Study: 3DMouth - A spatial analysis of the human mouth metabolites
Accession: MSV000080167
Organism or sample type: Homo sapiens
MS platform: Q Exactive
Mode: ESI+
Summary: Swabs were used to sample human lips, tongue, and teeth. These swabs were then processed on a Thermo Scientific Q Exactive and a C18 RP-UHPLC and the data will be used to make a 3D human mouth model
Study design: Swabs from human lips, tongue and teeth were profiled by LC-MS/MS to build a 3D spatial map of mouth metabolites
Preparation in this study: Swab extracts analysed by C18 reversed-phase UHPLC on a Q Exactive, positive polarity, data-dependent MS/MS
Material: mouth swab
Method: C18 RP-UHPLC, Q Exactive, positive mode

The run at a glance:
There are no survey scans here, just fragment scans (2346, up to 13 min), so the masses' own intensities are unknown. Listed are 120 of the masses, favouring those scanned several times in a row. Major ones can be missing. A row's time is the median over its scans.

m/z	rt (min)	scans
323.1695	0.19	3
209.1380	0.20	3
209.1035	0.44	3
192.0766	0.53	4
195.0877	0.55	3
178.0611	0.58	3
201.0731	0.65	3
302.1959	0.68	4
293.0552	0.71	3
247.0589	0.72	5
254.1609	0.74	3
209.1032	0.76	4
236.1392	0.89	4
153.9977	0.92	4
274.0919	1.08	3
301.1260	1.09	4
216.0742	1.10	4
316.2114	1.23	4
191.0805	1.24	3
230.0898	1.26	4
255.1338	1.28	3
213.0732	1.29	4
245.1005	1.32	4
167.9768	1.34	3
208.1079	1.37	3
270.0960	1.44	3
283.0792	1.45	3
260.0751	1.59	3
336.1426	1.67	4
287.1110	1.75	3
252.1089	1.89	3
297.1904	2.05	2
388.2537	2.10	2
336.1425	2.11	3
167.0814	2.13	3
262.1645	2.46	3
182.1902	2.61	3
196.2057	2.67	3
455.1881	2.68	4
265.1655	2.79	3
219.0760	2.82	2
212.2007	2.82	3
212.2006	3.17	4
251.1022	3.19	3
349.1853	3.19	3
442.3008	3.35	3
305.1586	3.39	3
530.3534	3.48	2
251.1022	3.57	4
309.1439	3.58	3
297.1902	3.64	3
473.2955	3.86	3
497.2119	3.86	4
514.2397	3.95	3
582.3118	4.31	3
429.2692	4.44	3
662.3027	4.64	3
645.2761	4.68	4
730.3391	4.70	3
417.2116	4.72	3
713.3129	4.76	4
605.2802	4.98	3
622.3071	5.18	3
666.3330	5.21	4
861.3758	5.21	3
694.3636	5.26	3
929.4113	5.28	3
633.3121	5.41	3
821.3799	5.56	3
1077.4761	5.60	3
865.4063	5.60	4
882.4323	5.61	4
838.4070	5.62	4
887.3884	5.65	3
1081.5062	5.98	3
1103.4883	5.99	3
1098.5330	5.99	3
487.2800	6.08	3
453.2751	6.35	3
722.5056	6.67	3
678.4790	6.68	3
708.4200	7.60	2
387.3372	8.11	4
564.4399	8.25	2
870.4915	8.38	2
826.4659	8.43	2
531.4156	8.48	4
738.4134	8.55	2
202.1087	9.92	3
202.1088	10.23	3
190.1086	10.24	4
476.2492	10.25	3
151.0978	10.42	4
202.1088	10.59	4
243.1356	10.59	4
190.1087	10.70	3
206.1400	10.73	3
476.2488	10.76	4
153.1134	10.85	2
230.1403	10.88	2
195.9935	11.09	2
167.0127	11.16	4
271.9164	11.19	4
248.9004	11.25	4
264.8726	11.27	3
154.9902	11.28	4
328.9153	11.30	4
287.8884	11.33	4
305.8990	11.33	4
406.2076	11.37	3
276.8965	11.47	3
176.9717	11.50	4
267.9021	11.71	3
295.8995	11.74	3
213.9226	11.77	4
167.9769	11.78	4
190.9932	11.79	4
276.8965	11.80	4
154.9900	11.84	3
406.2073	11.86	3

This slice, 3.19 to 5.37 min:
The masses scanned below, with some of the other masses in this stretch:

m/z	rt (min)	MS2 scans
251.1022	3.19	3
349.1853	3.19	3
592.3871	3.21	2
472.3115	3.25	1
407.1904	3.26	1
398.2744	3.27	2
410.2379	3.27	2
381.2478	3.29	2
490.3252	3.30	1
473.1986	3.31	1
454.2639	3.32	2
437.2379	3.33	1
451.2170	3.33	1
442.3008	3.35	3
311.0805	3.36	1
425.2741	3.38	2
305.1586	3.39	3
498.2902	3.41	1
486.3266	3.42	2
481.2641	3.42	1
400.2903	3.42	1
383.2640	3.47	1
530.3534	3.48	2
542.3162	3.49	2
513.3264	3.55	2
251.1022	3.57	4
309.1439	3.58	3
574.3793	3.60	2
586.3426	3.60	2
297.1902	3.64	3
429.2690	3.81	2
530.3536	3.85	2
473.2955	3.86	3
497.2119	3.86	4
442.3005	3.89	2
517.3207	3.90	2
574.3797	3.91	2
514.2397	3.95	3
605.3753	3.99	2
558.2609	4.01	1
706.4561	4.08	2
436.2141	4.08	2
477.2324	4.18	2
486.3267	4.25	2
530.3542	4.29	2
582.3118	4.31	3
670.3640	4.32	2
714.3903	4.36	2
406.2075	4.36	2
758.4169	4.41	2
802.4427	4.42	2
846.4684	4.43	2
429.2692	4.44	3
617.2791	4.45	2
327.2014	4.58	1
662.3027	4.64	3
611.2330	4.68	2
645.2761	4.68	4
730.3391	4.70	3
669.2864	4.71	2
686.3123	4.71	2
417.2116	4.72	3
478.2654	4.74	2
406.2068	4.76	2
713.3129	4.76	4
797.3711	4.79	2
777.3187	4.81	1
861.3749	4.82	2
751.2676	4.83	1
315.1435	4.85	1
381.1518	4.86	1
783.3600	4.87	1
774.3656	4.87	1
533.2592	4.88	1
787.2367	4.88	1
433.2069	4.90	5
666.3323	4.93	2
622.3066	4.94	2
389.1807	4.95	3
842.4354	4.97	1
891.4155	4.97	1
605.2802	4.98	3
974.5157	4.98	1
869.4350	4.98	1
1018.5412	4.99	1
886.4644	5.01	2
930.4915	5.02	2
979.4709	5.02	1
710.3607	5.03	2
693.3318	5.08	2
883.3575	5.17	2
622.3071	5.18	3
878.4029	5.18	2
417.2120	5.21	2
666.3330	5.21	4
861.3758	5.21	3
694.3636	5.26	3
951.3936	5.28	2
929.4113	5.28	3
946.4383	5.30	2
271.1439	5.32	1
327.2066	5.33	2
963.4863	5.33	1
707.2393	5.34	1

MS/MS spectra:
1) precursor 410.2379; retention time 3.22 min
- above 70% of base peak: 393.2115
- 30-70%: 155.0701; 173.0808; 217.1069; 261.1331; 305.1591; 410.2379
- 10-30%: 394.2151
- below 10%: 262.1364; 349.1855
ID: Ion C18H36NO9+, likely [M+NH4]+ of C18H32O9; structure open. Estimated probability 0.89.
Chance of each structure for C18H32O9 [M+NH4]+: 0.12 O=C1CCCCC(=O)OCCOCCOCCOCCOCCOCCO1 (in silico) | 0.88 not listed
Annotated peaks: 173.0808 = C8H13O4+ | 217.1069 = C10H17O5+ | 261.1331 = C12H21O6+ | 305.1591 = C14H25O7+ | 349.1855 = C16H29O8+ | 393.2115 = C18H33O9+ | 410.2379 = C18H36NO9+ (precursor)

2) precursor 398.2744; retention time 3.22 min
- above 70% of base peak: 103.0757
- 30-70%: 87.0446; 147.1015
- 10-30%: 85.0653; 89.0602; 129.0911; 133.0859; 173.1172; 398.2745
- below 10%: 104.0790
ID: [M+NH4]+ of C18H36O8; best candidate, uncertain: C=CCOCCOCCOCCOCCOCCOCCOCCOC. Estimated probability 0.69. Likely class: Organooxygen compounds.
Chance of each structure for C18H36O8 [M+NH4]+: 0.69 C=CCOCCOCCOCCOCCOCCOCCOCCOC | 0.31 not listed
Annotated peaks: 85.0653 = C5H9O+ | 87.0446 = C4H7O2+ | 89.0602 = C4H9O2+ | 103.0757 = C5H11O2+ | 129.0911 = C7H13O2+ | 147.1015 = C7H15O3+ | 173.1172 = C9H17O3+ | 398.2745 = C18H40NO8+ (precursor)

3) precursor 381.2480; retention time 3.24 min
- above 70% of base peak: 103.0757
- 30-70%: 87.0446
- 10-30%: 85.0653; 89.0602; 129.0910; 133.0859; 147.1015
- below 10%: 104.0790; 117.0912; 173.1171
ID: Comes out with scan 2, and together they fit one molecule, C18H36O8, as [M+NH4]+ there and [M+H]+ here. That would make the ion C18H37O8+.
Chance of each structure for C18H36O8 [M+H]+: 0.43 C=CCOCCOCCOCCOCCOCCOCCOCCOC | 0.03 C=C(C)OCCOCCOCCOCCOCCOCCOCCOC (in silico) | 0.54 not listed
Annotated peaks: 85.0653 = C5H9O+ | 87.0446 = C4H7O2+ | 89.0602 = C4H9O2+ | 103.0757 = C5H11O2+ | 117.0912 = C6H13O2+ | 129.0910 = C7H13O2+ | 147.1015 = C7H15O3+ | 173.1171 = C9H17O3+

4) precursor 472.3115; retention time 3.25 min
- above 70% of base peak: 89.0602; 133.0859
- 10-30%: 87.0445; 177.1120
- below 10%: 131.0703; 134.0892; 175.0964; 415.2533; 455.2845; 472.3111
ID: Ion C21H46NO10+, likely [M+NH4]+ of C21H42O10; structure open. Estimated probability 0.92.
Chance of each structure for C21H42O10 [M+NH4]+: 0.08 C=C(C)OCCOCCOCCOCCOCCOCCOCCOCCOCCO (in silico) | 0.04 CC1(C)OCCOCCOCCOCCOCCOCCOCCOCCOCCO1 (in silico) | 0.88 not listed
Annotated peaks: 87.0445 = C4H7O2+ | 89.0602 = C4H9O2+ | 131.0703 = C6H11O3+ | 175.0964 = C8H15O4+ | 177.1120 = C8H17O4+ | 415.2533 = C18H39O10+ | 455.2845 = C21H43O10+ | 472.3111 = C21H46NO10+ (precursor)

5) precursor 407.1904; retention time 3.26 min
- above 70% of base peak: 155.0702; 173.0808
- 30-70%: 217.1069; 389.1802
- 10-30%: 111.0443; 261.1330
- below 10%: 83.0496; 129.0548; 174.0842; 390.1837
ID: Ion C18H31O10+, likely [M+H]+ of C18H30O10; structure open. Estimated probability 0.99.
Annotated peaks: 83.0496 = C5H7O+ | 111.0443 = C6H7O2+ | 129.0548 = C6H9O3+ | 173.0808 = C8H13O4+ | 217.1069 = C10H17O5+ | 261.1330 = C12H21O6+ | 389.1802 = C18H29O9+

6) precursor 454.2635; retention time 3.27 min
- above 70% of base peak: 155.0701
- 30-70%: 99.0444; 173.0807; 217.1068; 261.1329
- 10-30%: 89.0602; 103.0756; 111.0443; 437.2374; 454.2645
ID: Ion C20H40NO10+, likely [M+NH4]+ of C20H36O10; structure open. Estimated probability 0.97.
Chance of each structure for C20H36O10 [M+NH4]+: 0.15 O=C1CCCCC(=O)OCCOCCOCCOCCOCCOCCOCCO1 (in silico) | 0.85 not listed
Annotated peaks: 89.0602 = C4H9O2+ | 99.0444 = C5H7O2+ | 103.0756 = C5H11O2+ | 111.0443 = C6H7O2+ | 173.0807 = C8H13O4+ | 217.1068 = C10H17O5+ | 261.1329 = C12H21O6+ | 437.2374 = C20H37O10+ | 454.2645 = C20H40NO10+ (precursor)

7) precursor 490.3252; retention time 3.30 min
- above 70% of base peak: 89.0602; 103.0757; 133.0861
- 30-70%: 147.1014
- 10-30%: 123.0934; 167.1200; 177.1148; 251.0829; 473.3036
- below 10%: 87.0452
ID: Composition C21H48NO11+; not identified further. Estimated probability 1.00.
Annotated peaks: 87.0452 = C4H7O2+ | 89.0602 = C4H9O2+ | 103.0757 = C5H11O2+ | 147.1014 = C7H15O3+ | 177.1148 = C11H15NO+•

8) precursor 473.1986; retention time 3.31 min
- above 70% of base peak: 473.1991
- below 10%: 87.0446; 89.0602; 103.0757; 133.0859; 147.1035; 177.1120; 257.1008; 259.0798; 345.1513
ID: Ion C20H34NaO11+, likely [M+Na]+ of C20H34O11; structure open. Estimated probability 0.93. Likely class: Carboxylic acids and derivatives. Another ion of the same compound would help confirm this.
Annotated peaks: 87.0446 = C4H7O2+ | 89.0602 = C4H9O2+ | 103.0757 = C5H11O2+ | 177.1120 = C8H17O4+ | 259.0798 = C9H16NaO7+ | 345.1513 = C14H26NaO8+ | 473.1991 = C20H34NaO11+ (precursor)

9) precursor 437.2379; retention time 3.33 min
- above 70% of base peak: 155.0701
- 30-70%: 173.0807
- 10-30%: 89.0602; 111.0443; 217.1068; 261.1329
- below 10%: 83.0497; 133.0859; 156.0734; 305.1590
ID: Elutes with scan 6, and the two masses fit one molecule, C20H36O10, as [M+NH4]+ there and [M+H]+ here. So this ion is probably C20H37O10+.
Chance of each structure for C20H36O10 [M+H]+: 0.14 O=C1CCCCC(=O)OCCOCCOCCOCCOCCOCCOCCO1 (in silico) | 0.86 not listed
Annotated peaks: 83.0497 = C5H7O+ | 89.0602 = C4H9O2+ | 111.0443 = C6H7O2+ | 173.0807 = C8H13O4+ | 217.1068 = C10H17O5+ | 261.1329 = C12H21O6+ | 305.1590 = C14H25O7+

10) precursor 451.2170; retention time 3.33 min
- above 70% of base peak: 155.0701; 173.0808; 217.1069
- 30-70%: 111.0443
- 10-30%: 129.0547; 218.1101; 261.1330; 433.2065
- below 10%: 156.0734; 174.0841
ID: Comes out with scan 8, and the two masses fit one molecule, C20H34O11, as [M+Na]+ there and [M+H]+ here. That would make the ion C20H35O11+.
Chance of each structure for C20H34O11 [M+H]+: 0.08 O=C(O)CCCCC(=O)OCCOCCOC(=O)CCCCC(=O)OCCOCCO (in silico) | 0.06 O=C(CCCCC(=O)OCCOCCOC(=O)CCCCC(=O)OCCO)OCCO (in silico) | 0.86 not listed
Annotated peaks: 111.0443 = C6H7O2+ | 129.0547 = C6H9O3+ | 173.0808 = C8H13O4+ | 217.1069 = C10H17O5+ | 261.1330 = C12H21O6+ | 433.2065 = C20H33O10+

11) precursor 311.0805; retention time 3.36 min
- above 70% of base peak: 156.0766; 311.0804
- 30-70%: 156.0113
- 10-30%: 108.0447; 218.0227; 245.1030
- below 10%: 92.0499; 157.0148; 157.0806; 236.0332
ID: Putatively Sulfadimethoxine (C12H14N4O4S, [M+H]+): COc1cc(NS(=O)(=O)c2ccc(N)cc2)nc(OC)n1 Alternative with the same formula: Sulfadoxine (COc1ncnc(NS(=O)(=O)c2ccc(N)cc2)c1OC).
Annotated peaks: 92.0499 = C6H6N+ | 108.0447 = C6H6NO+ | 156.0113 = C6H6NO2S+ | 156.0766 = C6H10N3O2+ | 218.0227 = C6H8N3O4S+ | 245.1030 = C12H13N4O2+ | 311.0804 = C12H15N4O4S+ (precursor)

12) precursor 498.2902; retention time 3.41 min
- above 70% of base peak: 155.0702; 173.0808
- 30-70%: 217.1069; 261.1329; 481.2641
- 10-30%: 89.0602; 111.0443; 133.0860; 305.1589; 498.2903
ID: Ion C22H44NO11+, likely [M+NH4]+ of C22H40O11; structure open. Estimated probability 0.92.
Annotated peaks: 89.0602 = C4H9O2+ | 111.0443 = C6H7O2+ | 173.0808 = C8H13O4+ | 217.1069 = C10H17O5+ | 261.1329 = C12H21O6+ | 305.1589 = C14H25O7+ | 481.2641 = C22H41O11+ | 498.2903 = C22H44NO11+ (precursor)

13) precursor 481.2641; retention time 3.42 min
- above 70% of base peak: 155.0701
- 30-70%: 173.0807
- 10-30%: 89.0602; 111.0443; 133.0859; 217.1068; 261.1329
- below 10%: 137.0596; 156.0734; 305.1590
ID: Appears at about the same time as scan 12, and the two masses fit one molecule, C22H40O11, as [M+NH4]+ there and [M+H]+ here. So this ion is probably C22H41O11+.
Chance of each structure: 0.09 O=C1CCCCC(=O)OCCOCCOCCOCCOCCOCCOCCOCCO1 as [M+H]+ (in silico) | 0.04 O=C(CCCCC(=O)OCCOCCOCCOCCO)OCCOCCOCCOCCO as [M+H-H2O]+ | 0.87 not listed
Annotated peaks: 89.0602 = C4H9O2+ | 111.0443 = C6H7O2+ | 137.0596 = C8H9O2+ | 173.0807 = C8H13O4+ | 217.1068 = C10H17O5+ | 261.1329 = C12H21O6+ | 305.1590 = C14H25O7+

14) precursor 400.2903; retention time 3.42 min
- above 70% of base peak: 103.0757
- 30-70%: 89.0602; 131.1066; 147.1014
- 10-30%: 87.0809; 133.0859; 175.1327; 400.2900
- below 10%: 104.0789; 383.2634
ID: Ion C18H42NO8+, likely [M+NH4]+ of C18H38O8; structure open. Estimated probability 1.00.
Annotated peaks: 87.0809 = C5H11O+ | 89.0602 = C4H9O2+ | 103.0757 = C5H11O2+ | 131.1066 = C7H15O2+ | 147.1014 = C7H15O3+ | 175.1327 = C9H19O3+ | 383.2634 = C18H39O8+ | 400.2900 = C18H42NO8+ (precursor)

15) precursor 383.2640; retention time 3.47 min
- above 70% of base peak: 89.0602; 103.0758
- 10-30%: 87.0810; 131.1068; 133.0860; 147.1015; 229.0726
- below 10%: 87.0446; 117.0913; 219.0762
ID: Appears at about the same time as scan 14, and together they fit one molecule, C18H38O8, as [M+NH4]+ there and [M+H]+ here. [M+H]+ of C18H38O8; best candidate, uncertain: CCCOCCOCCOCCOCCOCCOCCOCCOC. Estimated probability 0.52.
Chance of each structure for C18H38O8 [M+H]+: 0.52 CCCOCCOCCOCCOCCOCCOCCOCCOC | 0.13 COCCOCCOCCOCCOCCOCCOCCOC(C)C | 0.35 not listed
Annotated peaks: 87.0446 = C4H7O2+ | 87.0810 = C5H11O+ | 89.0602 = C4H9O2+ | 103.0758 = C5H11O2+ | 117.0913 = C6H13O2+ | 131.1068 = C7H15O2+ | 147.1015 = C7H15O3+

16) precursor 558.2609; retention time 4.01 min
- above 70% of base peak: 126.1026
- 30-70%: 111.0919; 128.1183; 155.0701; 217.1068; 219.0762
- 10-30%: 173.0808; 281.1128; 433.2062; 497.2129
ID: Low-mass fragments fit 111.0919 C6H11N2+.

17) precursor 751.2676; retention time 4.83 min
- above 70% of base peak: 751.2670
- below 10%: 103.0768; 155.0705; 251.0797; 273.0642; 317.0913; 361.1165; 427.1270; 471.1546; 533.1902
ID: Low-mass fragments fit 103.0768 C5H11O2+.

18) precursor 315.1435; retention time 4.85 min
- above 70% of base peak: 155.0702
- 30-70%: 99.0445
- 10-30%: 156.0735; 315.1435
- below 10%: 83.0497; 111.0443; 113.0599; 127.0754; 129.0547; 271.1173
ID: Ranked ion formulas (unconfirmed): C15H23O7+, score 0.82. Top candidate: [M+H]+ of C15H22O7. Under C15H23O7+: fragments: 127.0754 C7H11O2+, 111.0443 C6H7O2+, 99.0445 C5H7O2+, 83.0497 C5H7O+.

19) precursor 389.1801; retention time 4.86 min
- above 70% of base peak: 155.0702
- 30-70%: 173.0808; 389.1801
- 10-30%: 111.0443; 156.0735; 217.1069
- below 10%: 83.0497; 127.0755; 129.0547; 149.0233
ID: [M+H]+ of C18H28O9; best candidate, uncertain: 1,4,7,14,17-pentaoxacyclotricosane-8,13,18,23-tetrone, O=C1CCCCC(=O)OCCOC(=O)CCCCC(=O)OCCOCCO1. Estimated probability 0.65.
Chance of each structure for C18H28O9 [M+H]+: 0.65 1,4,7,14,17-pentaoxacyclotricosane-8,13,18,23-tetrone, O=C1CCCCC(=O)OCCOC(=O)CCCCC(=O)OCCOCCO1 | 0.35 not listed
Annotated peaks: 83.0497 = C5H7O+ | 111.0443 = C6H7O2+ | 127.0755 = C7H11O2+ | 129.0547 = C6H9O3+ | 149.0233 = C8H5O3+ | 173.0808 = C8H13O4+ | 217.1069 = C10H17O5+ | 389.1801 = C18H29O9+ (precursor)

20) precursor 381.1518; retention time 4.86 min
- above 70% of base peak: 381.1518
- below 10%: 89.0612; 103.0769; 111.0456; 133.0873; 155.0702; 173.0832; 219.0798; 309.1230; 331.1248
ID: Unassigned.

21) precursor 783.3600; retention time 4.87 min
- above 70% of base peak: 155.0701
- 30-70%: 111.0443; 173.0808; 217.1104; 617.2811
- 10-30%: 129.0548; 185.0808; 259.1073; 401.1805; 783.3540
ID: No confident match or formula.

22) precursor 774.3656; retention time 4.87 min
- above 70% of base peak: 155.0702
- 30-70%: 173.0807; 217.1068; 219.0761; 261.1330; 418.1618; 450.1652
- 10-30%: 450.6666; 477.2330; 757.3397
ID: Neutral losses: NH3 to 757.3397.

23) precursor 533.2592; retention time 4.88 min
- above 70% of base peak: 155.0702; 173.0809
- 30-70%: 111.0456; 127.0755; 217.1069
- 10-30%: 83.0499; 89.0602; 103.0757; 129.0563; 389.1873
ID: Low-mass fragments fit 89.0602 C4H9O2+, 83.0499 C5H7O+. Often a marker: 89.0602 (polyethylene glycol unit); isomers are possible.

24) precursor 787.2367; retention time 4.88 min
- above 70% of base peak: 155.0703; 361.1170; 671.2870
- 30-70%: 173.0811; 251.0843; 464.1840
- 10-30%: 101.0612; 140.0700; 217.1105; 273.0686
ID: Not annotated.

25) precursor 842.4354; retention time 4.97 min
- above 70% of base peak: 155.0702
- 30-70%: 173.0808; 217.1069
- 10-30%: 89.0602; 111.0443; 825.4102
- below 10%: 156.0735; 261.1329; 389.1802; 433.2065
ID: Neutral losses: NH3 to 825.4102. Low-mass fragments fit 89.0602 C4H9O2+.

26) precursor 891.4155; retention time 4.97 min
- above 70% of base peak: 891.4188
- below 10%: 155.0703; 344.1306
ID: Best ion formula, uncertain: C40H68NaO20+. Another ion of the same compound would help confirm this. Estimated probability 0.79.

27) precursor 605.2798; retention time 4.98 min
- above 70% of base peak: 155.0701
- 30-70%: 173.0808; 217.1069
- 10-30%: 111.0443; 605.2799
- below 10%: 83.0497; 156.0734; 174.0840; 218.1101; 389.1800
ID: Ion C28H45O14+, likely [M+H]+ of C28H44O14; structure open. Estimated probability 0.71.
Annotated peaks: 83.0497 = C5H7O+ | 111.0443 = C6H7O2+ | 173.0808 = C8H13O4+ | 217.1069 = C10H17O5+ | 389.1800 = C18H29O9+ | 605.2799 = C28H45O14+ (precursor)

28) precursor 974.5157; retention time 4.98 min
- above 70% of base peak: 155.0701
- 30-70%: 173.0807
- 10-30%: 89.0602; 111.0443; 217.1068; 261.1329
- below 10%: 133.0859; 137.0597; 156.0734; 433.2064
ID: Best ion formula, uncertain: C44H80NO22+. Estimated probability 0.85.
Annotated peaks: 89.0602 = C4H9O2+ | 111.0443 = C6H7O2+ | 137.0597 = C8H9O2+ | 173.0807 = C8H13O4+ | 217.1068 = C10H17O5+ | 261.1329 = C12H21O6+ | 433.2064 = C20H33O10+

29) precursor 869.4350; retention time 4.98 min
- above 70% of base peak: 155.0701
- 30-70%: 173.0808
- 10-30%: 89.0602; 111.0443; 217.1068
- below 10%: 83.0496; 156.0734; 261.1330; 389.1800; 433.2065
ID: Best ion formula, uncertain: C40H69O20+. Another ion of the same compound would help confirm this. Estimated probability 0.69.
Annotated peaks: 83.0496 = C5H7O+ | 89.0602 = C4H9O2+ | 111.0443 = C6H7O2+ | 173.0808 = C8H13O4+ | 217.1068 = C10H17O5+ | 261.1330 = C12H21O6+ | 389.1800 = C18H29O9+ | 433.2065 = C20H33O10+

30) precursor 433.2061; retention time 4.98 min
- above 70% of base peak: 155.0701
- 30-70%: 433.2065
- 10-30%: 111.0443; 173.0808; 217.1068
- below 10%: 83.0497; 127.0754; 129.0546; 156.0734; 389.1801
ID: [M+H]+ of C20H32O10; best candidate, uncertain: 1,4,7,14,17,20-hexaoxacyclohexacosane-8,13,21,26-tetrone, O=C1CCCCC(=O)OCCOCCOC(=O)CCCCC(=O)OCCOCCO1. Estimated probability 0.67.
Chance of each structure for C20H32O10 [M+H]+: 0.67 1,4,7,14,17,20-hexaoxacyclohexacosane-8,13,21,26-tetrone, O=C1CCCCC(=O)OCCOCCOC(=O)CCCCC(=O)OCCOCCO1 | 0.33 not listed
Annotated peaks: 83.0497 = C5H7O+ | 111.0443 = C6H7O2+ | 127.0754 = C7H11O2+ | 173.0808 = C8H13O4+ | 217.1068 = C10H17O5+ | 389.1801 = C18H29O9+ | 433.2065 = C20H33O10+ (precursor)

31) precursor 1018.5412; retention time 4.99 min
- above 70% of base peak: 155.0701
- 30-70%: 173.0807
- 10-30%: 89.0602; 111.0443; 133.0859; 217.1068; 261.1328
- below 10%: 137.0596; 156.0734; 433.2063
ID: Best ion formula, uncertain: C46H84NO23+. Estimated probability 0.58.
Annotated peaks: 89.0602 = C4H9O2+ | 111.0443 = C6H7O2+ | 137.0596 = C8H9O2+ | 173.0807 = C8H13O4+ | 217.1068 = C10H17O5+ | 261.1328 = C12H21O6+ | 433.2063 = C20H33O10+

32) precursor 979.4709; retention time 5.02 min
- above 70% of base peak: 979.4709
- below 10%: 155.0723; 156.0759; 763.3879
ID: Best ion formula, uncertain: C44H76NaO22+. Another ion of the same compound would help confirm this.

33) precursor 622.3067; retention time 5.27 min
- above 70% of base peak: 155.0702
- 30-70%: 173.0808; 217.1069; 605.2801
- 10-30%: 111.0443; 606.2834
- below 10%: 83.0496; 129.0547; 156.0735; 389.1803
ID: Ion C28H48NO14+, likely [M+NH4]+ of C28H44O14; structure open. Estimated probability 0.98.
Annotated peaks: 83.0496 = C5H7O+ | 111.0443 = C6H7O2+ | 129.0547 = C6H9O3+ | 173.0808 = C8H13O4+ | 217.1069 = C10H17O5+ | 389.1803 = C18H29O9+ | 605.2801 = C28H45O14+

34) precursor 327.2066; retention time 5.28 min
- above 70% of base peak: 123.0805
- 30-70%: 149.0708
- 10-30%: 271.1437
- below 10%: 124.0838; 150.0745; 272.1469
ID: Ion C20H27N2O2+, likely [M+H]+ of C20H26N2O2; structure open. Estimated probability 0.97. Likely class: Benzene and substituted derivatives.
Annotated peaks: 123.0805 = C8H11O+ | 149.0708 = C8H9N2O+ | 271.1437 = C16H19N2O2+

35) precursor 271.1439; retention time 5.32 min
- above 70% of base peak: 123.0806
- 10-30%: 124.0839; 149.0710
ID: Best ion formula, uncertain: C16H19N2O2+. Estimated probability 0.80.
Annotated peaks: 123.0806 = C8H11O+ | 149.0710 = C8H9N2O+

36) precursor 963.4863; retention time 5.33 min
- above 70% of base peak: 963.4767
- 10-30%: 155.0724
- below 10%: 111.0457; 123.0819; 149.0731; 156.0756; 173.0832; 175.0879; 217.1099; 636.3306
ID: Low-mass fragments fit 123.0819 C8H11O+.

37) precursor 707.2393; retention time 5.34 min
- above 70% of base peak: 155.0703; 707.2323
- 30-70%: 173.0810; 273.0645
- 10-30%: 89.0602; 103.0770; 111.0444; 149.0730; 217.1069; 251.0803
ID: Low-mass fragments fit 89.0602 C4H9O2+. Often a marker: 89.0602 (polyethylene glycol unit); isomers are possible.

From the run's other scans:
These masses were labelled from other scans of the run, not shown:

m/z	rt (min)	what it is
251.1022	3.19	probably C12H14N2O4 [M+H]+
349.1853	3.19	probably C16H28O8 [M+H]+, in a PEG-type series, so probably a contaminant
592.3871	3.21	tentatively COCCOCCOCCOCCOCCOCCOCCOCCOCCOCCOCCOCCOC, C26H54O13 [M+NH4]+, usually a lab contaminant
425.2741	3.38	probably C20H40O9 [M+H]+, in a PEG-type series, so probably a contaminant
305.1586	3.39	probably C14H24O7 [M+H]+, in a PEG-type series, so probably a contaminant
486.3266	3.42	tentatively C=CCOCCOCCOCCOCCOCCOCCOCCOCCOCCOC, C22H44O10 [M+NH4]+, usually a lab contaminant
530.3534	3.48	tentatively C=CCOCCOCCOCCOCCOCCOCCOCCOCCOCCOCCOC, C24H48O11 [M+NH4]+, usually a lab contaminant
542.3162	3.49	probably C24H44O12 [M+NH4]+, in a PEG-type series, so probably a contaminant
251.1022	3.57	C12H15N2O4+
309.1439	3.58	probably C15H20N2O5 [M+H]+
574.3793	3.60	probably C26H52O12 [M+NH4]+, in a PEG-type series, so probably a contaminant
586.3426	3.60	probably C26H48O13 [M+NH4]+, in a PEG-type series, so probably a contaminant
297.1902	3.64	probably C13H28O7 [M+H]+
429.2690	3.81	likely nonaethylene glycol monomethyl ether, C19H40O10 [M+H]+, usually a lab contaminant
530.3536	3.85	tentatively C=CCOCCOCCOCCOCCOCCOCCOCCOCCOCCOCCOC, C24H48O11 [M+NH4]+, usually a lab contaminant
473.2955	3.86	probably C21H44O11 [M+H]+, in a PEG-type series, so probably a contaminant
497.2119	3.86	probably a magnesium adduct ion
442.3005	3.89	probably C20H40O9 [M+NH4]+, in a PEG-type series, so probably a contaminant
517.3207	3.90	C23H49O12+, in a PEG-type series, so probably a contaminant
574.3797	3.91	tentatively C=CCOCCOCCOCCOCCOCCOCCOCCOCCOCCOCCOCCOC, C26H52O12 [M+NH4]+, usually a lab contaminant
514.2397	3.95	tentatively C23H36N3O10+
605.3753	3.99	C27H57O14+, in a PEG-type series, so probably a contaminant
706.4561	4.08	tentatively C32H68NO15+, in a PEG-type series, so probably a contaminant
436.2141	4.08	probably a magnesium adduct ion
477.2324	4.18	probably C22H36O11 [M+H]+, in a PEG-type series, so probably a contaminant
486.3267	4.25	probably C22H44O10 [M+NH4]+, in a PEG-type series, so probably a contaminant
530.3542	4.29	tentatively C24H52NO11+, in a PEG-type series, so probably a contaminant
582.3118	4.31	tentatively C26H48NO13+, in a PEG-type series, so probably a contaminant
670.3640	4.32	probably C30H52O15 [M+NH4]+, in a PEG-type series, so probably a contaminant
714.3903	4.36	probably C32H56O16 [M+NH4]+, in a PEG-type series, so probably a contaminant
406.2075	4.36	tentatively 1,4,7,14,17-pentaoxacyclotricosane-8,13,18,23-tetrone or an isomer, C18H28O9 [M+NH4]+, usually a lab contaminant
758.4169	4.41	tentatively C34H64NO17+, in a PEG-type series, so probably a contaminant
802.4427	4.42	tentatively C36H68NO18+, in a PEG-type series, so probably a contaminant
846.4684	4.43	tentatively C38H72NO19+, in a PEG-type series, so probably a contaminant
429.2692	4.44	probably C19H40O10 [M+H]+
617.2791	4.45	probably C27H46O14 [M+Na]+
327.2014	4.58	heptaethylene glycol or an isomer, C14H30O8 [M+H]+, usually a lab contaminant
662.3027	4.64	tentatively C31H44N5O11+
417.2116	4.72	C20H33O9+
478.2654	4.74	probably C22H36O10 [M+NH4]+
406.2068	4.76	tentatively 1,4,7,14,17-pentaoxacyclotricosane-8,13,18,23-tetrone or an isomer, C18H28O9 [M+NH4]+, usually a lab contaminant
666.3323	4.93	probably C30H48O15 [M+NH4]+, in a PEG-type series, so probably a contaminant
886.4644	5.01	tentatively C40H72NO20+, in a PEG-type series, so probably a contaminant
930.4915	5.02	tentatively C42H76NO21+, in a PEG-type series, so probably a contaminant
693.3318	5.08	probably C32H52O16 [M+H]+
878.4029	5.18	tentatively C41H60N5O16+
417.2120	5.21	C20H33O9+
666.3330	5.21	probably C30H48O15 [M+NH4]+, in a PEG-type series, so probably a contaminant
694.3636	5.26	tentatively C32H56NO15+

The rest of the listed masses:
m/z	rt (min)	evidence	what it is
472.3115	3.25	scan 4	probably C21H42O10 [M+NH4]+
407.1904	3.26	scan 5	probably C18H30O10 [M+H]+
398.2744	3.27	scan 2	tentatively C=CCOCCOCCOCCOCCOCCOCCOCCOC, C18H36O8 [M+NH4]+, usually a lab contaminant
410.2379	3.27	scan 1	probably C18H32O9 [M+NH4]+, in a PEG-type series, so probably a contaminant
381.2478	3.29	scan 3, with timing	probably [M+H]+ of the molecule that gives 398.2744 (tentatively C=CCOCCOCCOCCOCCOCCOCCOCCOC), usually a lab contaminant
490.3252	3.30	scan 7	C21H48NO11+
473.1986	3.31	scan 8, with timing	probably [M+Na]+ of the molecule that gives 451.2170 (C20H34O11)
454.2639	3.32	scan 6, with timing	probably [M+NH4]+ of the molecule that gives 437.2379 (C20H36O10), in a PEG-type series, so probably a contaminant
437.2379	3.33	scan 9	probably C20H36O10 [M+H]+, in a PEG-type series, so probably a contaminant
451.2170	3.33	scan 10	probably C20H34O11 [M+H]+
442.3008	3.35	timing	probably [M+NH4]+ of the molecule that gives 425.2741 (C20H40O9), in a PEG-type series, so probably a contaminant
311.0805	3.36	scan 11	putatively Sulfadimethoxine or an isomer, C12H14N4O4S [M+H]+, often an added standard
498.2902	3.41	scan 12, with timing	probably [M+NH4]+ of the molecule that gives 481.2641 (C22H40O11), in a PEG-type series, so probably a contaminant
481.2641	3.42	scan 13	probably C22H40O11 [M+H]+, in a PEG-type series, so probably a contaminant
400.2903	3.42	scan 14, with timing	probably [M+NH4]+ of the molecule that gives 383.2640 (tentatively CCCOCCOCCOCCOCCOCCOCCOCCOC), usually a lab contaminant
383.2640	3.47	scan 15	tentatively CCCOCCOCCOCCOCCOCCOCCOCCOC, C18H38O8 [M+H]+, usually a lab contaminant
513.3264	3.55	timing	probably [M+H]+ of the molecule that gives 530.3534 (tentatively C=CCOCCOCCOCCOCCOCCOCCOCCOCCOCCOCCOC), usually a lab contaminant
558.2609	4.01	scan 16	unknown
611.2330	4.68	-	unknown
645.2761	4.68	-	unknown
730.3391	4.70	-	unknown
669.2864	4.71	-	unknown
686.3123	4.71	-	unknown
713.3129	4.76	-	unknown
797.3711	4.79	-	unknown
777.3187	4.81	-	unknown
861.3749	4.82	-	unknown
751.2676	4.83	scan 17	unknown
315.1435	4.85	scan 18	unknown
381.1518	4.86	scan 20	unknown
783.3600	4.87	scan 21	unknown
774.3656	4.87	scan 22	unknown
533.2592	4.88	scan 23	unknown
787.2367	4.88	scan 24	unknown
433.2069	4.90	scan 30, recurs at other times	tentatively 1,4,7,14,17,20-hexaoxacyclohexacosane-8,13,21,26-tetrone, C20H32O10 [M+H]+, usually a lab contaminant (perhaps background, or a peak's tail)
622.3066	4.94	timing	probably [M+NH4]+ of the molecule that gives 605.2802 (C28H44O14)
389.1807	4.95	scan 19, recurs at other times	tentatively 1,4,7,14,17-pentaoxacyclotricosane-8,13,18,23-tetrone, C18H28O9 [M+H]+, usually a lab contaminant (perhaps background, or a peak's tail)
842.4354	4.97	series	probably an ethoxylated polymer, in a series with steps of C2H4O
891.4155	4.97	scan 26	tentatively C40H68NaO20+
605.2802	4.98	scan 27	probably C28H44O14 [M+H]+
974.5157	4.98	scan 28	tentatively C44H80NO22+, in a PEG-type series, so probably a contaminant
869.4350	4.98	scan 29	tentatively C40H69O20+
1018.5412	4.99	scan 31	tentatively C46H84NO23+, in a PEG-type series, so probably a contaminant
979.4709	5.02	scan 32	tentatively C44H76NaO22+
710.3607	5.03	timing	probably [M+NH4]+ of the molecule that gives 693.3318 (C32H52O16)
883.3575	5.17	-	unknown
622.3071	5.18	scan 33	probably C28H44O14 [M+NH4]+, in a PEG-type series, so probably a contaminant
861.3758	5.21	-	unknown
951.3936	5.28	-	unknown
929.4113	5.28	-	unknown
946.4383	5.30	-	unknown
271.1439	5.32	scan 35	tentatively C16H19N2O2+
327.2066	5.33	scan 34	probably C20H26N2O2 [M+H]+
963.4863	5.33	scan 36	unknown
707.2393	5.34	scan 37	unknown

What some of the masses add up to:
- At 3.27 min, 2 masses probably come from one molecule, tentatively C=CCOCCOCCOCCOCCOCCOCCOCCOC (C18H36O8), usually a lab contaminant: 398.2744 [M+NH4]+ and 381.2478 [M+H]+.
- At 3.33 min, 2 masses probably come from one molecule, C20H36O10, in a PEG-type series, so probably a contaminant: 437.2379 [M+H]+ and 454.2639 [M+NH4]+.
- At 3.33 min, 2 masses probably come from one molecule, C20H34O11: 451.2170 [M+H]+ and 473.1986 [M+Na]+.
- At 3.38 min, 2 masses probably come from one molecule, C20H40O9, in a PEG-type series, so probably a contaminant: 425.2741 [M+H]+ and 442.3008 [M+NH4]+.
- At 3.42 min, 2 masses probably come from one molecule, C22H40O11, in a PEG-type series, so probably a contaminant: 481.2641 [M+H]+ and 498.2902 [M+NH4]+.
- At 3.47 min, 2 masses probably come from one molecule, tentatively CCCOCCOCCOCCOCCOCCOCCOCCOC (C18H38O8), usually a lab contaminant: 383.2640 [M+H]+ and 400.2903 [M+NH4]+.
- At 3.48 min, 2 masses probably come from one molecule, tentatively C=CCOCCOCCOCCOCCOCCOCCOCCOCCOCCOCCOC (C24H48O11), usually a lab contaminant: 530.3534 [M+NH4]+ and 513.3264 [M+H]+.
- At 4.98 min, 2 masses probably come from one molecule, C28H44O14: 605.2802 [M+H]+ and 622.3066 [M+NH4]+.
- At 5.08 min, 2 masses probably come from one molecule, C32H52O16: 693.3318 [M+H]+ and 710.3607 [M+NH4]+.